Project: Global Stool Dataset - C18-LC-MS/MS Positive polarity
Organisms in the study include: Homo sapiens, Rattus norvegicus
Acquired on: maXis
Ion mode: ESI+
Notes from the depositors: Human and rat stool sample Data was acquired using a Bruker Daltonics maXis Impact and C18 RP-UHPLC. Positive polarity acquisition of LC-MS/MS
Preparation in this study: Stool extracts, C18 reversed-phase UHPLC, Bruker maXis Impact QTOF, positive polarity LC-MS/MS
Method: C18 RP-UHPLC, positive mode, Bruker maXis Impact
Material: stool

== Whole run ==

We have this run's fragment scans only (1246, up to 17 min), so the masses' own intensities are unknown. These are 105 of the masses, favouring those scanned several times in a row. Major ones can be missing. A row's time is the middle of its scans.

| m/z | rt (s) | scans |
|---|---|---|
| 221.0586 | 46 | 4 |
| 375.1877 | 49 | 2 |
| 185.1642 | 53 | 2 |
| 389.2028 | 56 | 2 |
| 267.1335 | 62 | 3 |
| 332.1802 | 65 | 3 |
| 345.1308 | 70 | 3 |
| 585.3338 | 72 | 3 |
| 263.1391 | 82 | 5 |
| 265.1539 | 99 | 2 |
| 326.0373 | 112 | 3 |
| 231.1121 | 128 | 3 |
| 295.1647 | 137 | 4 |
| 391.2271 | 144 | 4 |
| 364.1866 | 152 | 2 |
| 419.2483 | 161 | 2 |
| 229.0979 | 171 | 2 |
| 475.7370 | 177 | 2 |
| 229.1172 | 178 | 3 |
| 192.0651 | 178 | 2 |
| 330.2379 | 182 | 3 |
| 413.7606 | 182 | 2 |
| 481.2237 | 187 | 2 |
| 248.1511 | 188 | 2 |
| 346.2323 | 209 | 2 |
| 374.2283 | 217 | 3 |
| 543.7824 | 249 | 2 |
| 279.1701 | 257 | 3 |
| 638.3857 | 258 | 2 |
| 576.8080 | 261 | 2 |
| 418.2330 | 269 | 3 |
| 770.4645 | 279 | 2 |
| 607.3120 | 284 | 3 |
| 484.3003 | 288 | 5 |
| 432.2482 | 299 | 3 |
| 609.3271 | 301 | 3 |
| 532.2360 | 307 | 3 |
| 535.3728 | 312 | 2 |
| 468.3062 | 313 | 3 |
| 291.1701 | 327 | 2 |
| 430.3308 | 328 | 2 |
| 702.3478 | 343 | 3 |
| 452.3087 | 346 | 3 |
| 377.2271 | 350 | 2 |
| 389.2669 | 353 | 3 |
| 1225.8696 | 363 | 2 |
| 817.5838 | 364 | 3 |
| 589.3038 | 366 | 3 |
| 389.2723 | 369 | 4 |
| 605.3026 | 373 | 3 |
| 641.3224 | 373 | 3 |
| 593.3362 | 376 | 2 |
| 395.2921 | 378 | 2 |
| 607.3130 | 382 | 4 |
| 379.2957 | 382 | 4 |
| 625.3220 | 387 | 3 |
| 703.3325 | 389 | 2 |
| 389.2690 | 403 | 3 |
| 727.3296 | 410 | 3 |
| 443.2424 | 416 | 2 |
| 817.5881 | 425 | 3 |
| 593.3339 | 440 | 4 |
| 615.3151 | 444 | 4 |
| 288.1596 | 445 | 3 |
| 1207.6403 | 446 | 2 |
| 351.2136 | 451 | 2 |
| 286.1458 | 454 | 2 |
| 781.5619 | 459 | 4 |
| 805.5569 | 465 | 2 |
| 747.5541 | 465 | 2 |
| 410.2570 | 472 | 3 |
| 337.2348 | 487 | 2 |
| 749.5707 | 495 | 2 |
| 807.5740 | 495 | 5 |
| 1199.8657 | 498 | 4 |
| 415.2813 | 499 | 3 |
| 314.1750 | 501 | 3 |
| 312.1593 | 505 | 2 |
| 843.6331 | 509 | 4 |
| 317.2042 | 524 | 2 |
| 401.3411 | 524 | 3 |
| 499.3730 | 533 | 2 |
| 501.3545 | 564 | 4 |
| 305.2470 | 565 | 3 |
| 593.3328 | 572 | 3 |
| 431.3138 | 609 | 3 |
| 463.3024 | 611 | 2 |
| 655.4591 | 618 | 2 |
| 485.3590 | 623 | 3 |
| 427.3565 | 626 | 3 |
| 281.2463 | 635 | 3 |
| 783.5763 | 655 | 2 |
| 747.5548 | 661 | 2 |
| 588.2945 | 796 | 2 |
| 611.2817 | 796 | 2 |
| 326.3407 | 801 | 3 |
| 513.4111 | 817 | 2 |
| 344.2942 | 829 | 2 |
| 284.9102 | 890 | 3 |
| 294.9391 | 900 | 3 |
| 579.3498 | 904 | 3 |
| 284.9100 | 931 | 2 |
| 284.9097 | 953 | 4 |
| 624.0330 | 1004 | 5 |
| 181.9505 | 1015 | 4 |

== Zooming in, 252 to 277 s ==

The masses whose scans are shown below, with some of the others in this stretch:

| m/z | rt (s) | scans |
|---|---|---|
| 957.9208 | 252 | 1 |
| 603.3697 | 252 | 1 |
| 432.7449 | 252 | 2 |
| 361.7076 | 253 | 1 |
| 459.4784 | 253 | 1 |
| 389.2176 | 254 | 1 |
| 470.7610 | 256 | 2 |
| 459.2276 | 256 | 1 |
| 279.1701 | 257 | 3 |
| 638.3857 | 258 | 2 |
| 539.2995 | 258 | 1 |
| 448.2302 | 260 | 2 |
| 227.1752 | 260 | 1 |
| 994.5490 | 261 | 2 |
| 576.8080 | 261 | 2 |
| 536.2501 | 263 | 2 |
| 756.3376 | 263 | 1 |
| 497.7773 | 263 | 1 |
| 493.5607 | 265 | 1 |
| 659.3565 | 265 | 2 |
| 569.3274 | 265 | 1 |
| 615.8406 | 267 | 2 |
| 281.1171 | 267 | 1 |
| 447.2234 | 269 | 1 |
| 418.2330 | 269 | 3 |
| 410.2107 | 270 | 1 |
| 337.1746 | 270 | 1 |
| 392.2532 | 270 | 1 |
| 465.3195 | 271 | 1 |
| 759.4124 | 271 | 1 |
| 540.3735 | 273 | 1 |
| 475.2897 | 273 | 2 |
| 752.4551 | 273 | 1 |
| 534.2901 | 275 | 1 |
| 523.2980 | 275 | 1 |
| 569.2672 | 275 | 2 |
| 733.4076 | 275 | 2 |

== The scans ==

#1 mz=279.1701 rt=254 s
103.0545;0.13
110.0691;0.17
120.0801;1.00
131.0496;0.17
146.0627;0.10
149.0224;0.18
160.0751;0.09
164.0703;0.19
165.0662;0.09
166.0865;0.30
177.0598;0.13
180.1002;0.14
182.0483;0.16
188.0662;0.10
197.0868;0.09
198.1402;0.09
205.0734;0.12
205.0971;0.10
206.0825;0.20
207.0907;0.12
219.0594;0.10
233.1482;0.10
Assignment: Ion C15H23N2O3+, likely [M+H]+ of C15H22N2O3; structure open. Estimated probability 0.76.
Peak formulas, by exact mass:
  205.0971 C11H13N2O2+
  205.0734 C11H11NO3+•
  180.1002 C10H14NO2+
  166.0865 C9H12NO2+
  165.0662 C8H9N2O2+
  164.0703 C9H10NO2+
  160.0751 C10H10NO+
  149.0224 C8H5O3+
  131.0496 C9H7O+
  120.0801 C8H10N+
  103.0545 C8H7+

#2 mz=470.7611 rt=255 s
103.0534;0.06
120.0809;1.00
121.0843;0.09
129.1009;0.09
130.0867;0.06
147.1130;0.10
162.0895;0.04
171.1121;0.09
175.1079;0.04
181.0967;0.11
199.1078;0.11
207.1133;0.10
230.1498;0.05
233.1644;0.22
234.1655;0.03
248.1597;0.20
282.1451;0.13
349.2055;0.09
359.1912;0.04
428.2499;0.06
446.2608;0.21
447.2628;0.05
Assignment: By mass alone: 130.0867 C6H12NO2+, 120.0809 C8H10N+. Possible markers: 120.0809 (phenylalanine immonium).

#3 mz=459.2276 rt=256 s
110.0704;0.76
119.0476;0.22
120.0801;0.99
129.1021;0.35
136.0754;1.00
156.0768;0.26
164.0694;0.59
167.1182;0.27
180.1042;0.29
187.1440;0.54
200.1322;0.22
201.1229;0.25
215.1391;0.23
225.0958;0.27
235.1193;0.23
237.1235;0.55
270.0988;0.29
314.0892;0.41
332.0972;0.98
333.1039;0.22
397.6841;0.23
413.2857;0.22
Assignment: By mass alone: 167.1182 C9H15N2O+, 120.0801 C8H10N+. Possible markers: 120.0801 (phenylalanine immonium).

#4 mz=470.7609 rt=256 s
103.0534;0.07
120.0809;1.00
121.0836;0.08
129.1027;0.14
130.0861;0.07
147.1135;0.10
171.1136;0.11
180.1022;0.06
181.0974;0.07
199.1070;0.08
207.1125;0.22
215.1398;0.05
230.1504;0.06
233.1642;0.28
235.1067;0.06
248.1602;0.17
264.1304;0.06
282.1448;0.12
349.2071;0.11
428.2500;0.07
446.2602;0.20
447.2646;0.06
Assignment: By mass alone: 129.1027 C6H13N2O+, 120.0809 C8H10N+. Possible markers: 120.0809 (phenylalanine immonium).

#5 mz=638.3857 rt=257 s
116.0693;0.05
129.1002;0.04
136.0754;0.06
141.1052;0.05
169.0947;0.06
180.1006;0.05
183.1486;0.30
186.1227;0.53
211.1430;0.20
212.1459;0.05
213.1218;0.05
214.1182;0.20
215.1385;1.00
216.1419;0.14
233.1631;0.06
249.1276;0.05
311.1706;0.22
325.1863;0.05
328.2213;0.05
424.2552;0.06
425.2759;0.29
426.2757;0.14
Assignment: Ion C30H52N7O8+, likely [M+H]+ of C30H51N7O8; structure open. Estimated probability 0.89.
Peak formulas, by exact mass:
  426.2757 C25H36N3O3+
  424.2552 C20H34N5O5+
  249.1276 C18H17O+
  215.1385 C10H19N2O3+
  214.1182 C9H16N3O3+
  213.1218 C10H17N2O3+
  211.1430 C11H19N2O2+
  186.1227 C8H16N3O2+
  183.1486 C10H19N2O+
  180.1006 C10H14NO2+
  136.0754 C8H10NO+

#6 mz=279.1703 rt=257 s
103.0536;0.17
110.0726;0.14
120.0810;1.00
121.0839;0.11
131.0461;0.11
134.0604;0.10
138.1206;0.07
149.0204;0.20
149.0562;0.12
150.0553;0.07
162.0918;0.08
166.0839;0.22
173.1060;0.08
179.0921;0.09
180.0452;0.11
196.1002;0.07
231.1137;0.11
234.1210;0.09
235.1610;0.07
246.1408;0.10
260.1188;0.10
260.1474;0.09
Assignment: Ion C15H23N2O3+, likely [M+H]+ of C15H22N2O3; structure open. Estimated probability 0.81.
Peak formulas, by exact mass:
  231.1137 C13H15N2O2+
  173.1060 C11H13N2+
  162.0918 C10H12NO+
  150.0553 C8H8NO2+
  134.0604 C8H8NO+
  120.0810 C8H10N+
  103.0536 C8H7+

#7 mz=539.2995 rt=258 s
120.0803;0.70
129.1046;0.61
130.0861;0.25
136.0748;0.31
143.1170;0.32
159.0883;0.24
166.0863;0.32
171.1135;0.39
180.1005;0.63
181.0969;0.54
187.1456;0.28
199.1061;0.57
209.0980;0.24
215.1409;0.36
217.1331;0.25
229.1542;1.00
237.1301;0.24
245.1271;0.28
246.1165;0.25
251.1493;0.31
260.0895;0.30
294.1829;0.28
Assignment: By mass alone: 120.0803 C8H10N+. Possible markers: 120.0803 (phenylalanine immonium).

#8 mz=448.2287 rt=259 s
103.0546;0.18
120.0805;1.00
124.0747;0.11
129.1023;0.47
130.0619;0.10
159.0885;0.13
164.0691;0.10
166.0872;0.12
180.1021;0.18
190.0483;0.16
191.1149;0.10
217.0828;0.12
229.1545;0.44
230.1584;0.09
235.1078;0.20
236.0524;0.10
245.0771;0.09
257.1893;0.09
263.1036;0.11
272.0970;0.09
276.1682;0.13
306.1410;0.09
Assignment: By mass alone: 120.0805 C8H10N+, 103.0546 C8H7+. Possible markers: 120.0805 (phenylalanine immonium).

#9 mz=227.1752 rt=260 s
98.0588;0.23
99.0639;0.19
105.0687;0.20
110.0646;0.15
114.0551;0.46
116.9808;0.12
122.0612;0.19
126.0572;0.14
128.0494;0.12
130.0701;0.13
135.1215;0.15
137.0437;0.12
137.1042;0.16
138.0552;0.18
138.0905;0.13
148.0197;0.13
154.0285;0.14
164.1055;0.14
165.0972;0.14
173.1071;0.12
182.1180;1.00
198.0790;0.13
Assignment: Ion C12H23N2O2+, likely [M+H]+ of C12H22N2O2; structure open. Much of the strong signal is not assigned to this ion.

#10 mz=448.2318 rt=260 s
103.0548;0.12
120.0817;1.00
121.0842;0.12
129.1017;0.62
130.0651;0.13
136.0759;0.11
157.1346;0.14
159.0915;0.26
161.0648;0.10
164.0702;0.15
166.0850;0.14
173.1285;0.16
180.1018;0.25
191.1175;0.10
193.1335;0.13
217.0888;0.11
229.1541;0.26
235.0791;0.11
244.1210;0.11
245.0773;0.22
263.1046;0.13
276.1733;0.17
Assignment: By mass alone: 130.0651 C9H8N+, 120.0817 C8H10N+, 103.0548 C8H7+. Possible markers: 120.0817 (phenylalanine immonium).

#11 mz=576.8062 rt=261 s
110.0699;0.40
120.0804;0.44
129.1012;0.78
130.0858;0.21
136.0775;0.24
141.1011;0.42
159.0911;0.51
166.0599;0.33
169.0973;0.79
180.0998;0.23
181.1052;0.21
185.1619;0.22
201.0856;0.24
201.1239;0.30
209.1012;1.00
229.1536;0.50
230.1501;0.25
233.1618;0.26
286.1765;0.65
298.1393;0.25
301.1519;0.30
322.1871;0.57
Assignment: By mass alone: 159.0911 C10H11N2+, 120.0804 C8H10N+. Possible markers: 159.0911 (tryptophan immonium), 120.0804 (phenylalanine immonium).

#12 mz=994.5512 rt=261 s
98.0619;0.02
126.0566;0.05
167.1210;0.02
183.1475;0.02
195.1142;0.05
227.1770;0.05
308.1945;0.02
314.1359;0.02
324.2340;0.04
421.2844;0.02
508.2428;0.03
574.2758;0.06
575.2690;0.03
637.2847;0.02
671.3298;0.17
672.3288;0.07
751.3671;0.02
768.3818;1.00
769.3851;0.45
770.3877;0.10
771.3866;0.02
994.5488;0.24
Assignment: Ion formula probably C46H76N9O15+. Estimated probability 0.66.

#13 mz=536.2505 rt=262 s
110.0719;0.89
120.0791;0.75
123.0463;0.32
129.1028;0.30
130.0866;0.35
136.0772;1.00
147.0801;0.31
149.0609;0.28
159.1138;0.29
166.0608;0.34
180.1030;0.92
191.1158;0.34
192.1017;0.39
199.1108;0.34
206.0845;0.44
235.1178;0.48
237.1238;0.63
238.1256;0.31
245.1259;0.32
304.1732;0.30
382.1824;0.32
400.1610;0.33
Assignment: By mass alone: 130.0866 C6H12NO2+, 129.1028 C6H13N2O+.

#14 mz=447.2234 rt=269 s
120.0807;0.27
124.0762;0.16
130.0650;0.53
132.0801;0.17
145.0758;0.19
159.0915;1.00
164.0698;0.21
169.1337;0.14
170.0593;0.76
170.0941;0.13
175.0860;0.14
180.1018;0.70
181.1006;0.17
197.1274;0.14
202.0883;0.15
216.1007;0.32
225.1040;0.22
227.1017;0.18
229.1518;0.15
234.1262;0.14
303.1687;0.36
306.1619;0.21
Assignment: By mass alone: 132.0801 C9H10N+, 130.0650 C9H8N+, 124.0762 C7H10NO+, 120.0807 C8H10N+. Possible markers: 130.0650 (indole methylene), 120.0807 (phenylalanine immonium).

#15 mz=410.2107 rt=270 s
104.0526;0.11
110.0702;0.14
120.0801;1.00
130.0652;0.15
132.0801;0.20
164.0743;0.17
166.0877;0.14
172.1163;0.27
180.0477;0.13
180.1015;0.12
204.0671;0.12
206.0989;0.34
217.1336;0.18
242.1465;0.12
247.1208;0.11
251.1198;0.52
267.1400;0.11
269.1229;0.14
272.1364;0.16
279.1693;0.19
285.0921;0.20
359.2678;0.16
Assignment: Ion formula probably C20H32N3O4S+. Estimated probability 0.57.
Peak formulas, by exact mass:
  285.0921 C17H17O2S+
  279.1693 C15H23N2O3+
  269.1229 C17H19NS+•
  267.1400 C15H23O2S+
  251.1198 C13H19N2OS+
  247.1208 C17H15N2+
  217.1336 C13H17N2O+
  206.0989 C12H16NS+
  204.0671 C8H14NO3S+
  180.1015 C10H14NO2+
  180.0477 C9H10NOS+
  172.1163 C9H18NS+
  164.0743 C6H14NO2S+
  132.0801 C9H10N+
  130.0652 C9H8N+
  120.0801 C8H10N+
  110.0702 C5H8N3+
  104.0526 C4H10NS+
Chance of each structure for C20H31N3O4S [M+H]+:
  Met-Leu-Phe acetate salt, CSCCC(N)C(=O)NC(CC(C)C)C(=O)NC(Cc1ccccc1)C(=O)O 0.08
  Met-Phe-Leu, CSCCC(N)C(=O)NC(Cc1ccccc1)C(=O)NC(CC(C)C)C(=O)O 0.07
  Phe-Met-Leu, CSCCC(NC(=O)C(N)Cc1ccccc1)C(=O)NC(CC(C)C)C(=O)O 0.07
  Met-Phe-Ile, CCC(C)C(NC(=O)C(Cc1ccccc1)NC(=O)C(N)CCSC)C(=O)O 0.07
  Phe-Met-Ile, CCC(C)C(NC(=O)C(CCSC)NC(=O)C(N)Cc1ccccc1)C(=O)O 0.05
  none of these 0.66

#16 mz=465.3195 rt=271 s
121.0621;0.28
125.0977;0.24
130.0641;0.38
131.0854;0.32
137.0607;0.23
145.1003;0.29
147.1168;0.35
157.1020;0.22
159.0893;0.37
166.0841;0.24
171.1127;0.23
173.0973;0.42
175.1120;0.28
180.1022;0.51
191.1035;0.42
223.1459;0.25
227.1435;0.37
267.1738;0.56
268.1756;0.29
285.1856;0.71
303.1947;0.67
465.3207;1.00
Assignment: By mass alone: 157.1020 C12H13+, 147.1168 C11H15+, 131.0854 C10H11+.

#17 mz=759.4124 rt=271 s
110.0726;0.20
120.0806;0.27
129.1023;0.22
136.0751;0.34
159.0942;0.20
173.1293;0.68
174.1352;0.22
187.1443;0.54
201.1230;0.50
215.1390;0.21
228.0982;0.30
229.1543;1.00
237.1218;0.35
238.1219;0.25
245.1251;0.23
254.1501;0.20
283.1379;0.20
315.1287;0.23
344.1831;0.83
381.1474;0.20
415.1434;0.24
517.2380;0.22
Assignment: By mass alone: 120.0806 C8H10N+. Possible markers: 120.0806 (phenylalanine immonium).

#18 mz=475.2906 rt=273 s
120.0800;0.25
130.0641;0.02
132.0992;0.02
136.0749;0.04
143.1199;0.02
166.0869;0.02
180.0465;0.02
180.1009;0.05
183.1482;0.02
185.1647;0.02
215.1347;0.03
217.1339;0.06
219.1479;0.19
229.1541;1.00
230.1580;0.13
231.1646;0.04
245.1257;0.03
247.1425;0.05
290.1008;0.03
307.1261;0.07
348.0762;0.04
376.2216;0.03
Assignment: Ion C25H39N4O5+, likely [M+H]+ of C25H38N4O5; structure open. Estimated probability 0.94.
Peak formulas, by exact mass:
  307.1261 C15H19N2O5+
  247.1425 C14H19N2O2+
  229.1541 C11H21N2O3+
  219.1479 C13H19N2O+
  217.1339 C13H17N2O+
  180.1009 C10H14NO2+
  120.0800 C8H10N+
Chance of each structure for C25H38N4O5 [M+H]+:
  CCC(C)C(NC(=O)C1CCCN1C(=O)C(Cc1ccccc1)NC(=O)C(N)C(C)C)C(=O)O (in silico) 0.12
  CC(C)CC(NC(=O)C1CCCN1C(=O)C(Cc1ccccc1)NC(=O)C(N)C(C)C)C(=O)O (in silico) 0.05
  none of these 0.83

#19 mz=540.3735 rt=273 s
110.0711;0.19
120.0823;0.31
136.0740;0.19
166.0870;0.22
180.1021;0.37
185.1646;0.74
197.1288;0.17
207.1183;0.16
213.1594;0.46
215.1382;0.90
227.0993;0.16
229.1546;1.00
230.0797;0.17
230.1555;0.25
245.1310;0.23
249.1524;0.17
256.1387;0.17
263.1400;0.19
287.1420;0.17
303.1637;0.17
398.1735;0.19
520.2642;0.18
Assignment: By mass alone: 166.0870 C9H12NO2+.

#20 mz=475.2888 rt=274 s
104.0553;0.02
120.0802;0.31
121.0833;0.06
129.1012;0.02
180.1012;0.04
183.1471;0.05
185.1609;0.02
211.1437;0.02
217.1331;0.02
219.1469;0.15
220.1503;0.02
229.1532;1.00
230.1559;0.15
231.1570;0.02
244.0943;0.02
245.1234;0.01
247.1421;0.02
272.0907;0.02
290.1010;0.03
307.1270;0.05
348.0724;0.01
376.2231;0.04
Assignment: Ion C25H39N4O5+, likely [M+H]+ of C25H38N4O5; structure open. Estimated probability 0.98.
Peak formulas, by exact mass:
  307.1270 C15H19N2O5+
  229.1532 C11H21N2O3+
  219.1469 C13H19N2O+
  120.0802 C8H10N+
Chance of each structure for C25H38N4O5 [M+H]+:
  CCC(C)C(NC(=O)C1CCCN1C(=O)C(Cc1ccccc1)NC(=O)C(N)C(C)C)C(=O)O (in silico) 0.12
  CC(C)CC(NC(=O)C1CCCN1C(=O)C(Cc1ccccc1)NC(=O)C(N)C(C)C)C(=O)O (in silico) 0.05
  none of these 0.83

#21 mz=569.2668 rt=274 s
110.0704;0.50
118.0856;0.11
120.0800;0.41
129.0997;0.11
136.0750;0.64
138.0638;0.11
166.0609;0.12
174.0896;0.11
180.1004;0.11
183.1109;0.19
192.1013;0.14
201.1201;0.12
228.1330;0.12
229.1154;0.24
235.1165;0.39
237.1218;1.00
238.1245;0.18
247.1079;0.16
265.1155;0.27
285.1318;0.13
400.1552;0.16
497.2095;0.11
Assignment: By mass alone: 120.0800 C8H10N+, 118.0856 C5H12NO2+. Possible markers: 120.0800 (phenylalanine immonium).

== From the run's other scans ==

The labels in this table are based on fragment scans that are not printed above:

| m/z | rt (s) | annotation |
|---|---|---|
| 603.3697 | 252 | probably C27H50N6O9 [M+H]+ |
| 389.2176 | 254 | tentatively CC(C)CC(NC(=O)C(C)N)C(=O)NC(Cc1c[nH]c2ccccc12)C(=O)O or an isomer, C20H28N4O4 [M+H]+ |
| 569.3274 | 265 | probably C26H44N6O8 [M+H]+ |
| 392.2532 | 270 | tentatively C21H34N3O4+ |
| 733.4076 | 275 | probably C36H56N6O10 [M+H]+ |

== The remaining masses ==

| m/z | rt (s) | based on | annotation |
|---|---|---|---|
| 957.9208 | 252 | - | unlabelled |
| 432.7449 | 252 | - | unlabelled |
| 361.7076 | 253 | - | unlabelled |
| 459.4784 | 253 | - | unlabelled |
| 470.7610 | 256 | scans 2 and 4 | unlabelled |
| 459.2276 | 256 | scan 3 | unlabelled |
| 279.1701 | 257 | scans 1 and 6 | probably C15H22N2O3 [M+H]+ |
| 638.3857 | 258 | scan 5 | probably C30H51N7O8 [M+H]+ |
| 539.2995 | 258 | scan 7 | unlabelled |
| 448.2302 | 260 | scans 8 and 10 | unlabelled |
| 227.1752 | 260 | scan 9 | probably C12H22N2O2 [M+H]+ (the spectrum may be mixed) |
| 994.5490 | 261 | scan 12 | tentatively C46H76N9O15+ |
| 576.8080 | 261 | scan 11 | unlabelled |
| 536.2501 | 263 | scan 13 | unlabelled |
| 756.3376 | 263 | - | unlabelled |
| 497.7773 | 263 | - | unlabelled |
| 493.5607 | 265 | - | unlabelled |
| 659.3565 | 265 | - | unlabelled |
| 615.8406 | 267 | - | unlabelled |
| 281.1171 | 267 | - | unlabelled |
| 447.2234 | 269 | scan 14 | unlabelled |
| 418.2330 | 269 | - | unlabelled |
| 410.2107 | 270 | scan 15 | tentatively C20H32N3O4S+ |
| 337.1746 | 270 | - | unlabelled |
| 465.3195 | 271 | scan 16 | unlabelled |
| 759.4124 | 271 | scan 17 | unlabelled |
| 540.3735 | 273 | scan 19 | unlabelled |
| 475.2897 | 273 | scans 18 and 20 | probably C25H38N4O5 [M+H]+ |
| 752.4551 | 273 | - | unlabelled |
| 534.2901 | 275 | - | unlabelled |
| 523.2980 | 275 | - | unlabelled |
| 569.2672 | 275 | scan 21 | unlabelled |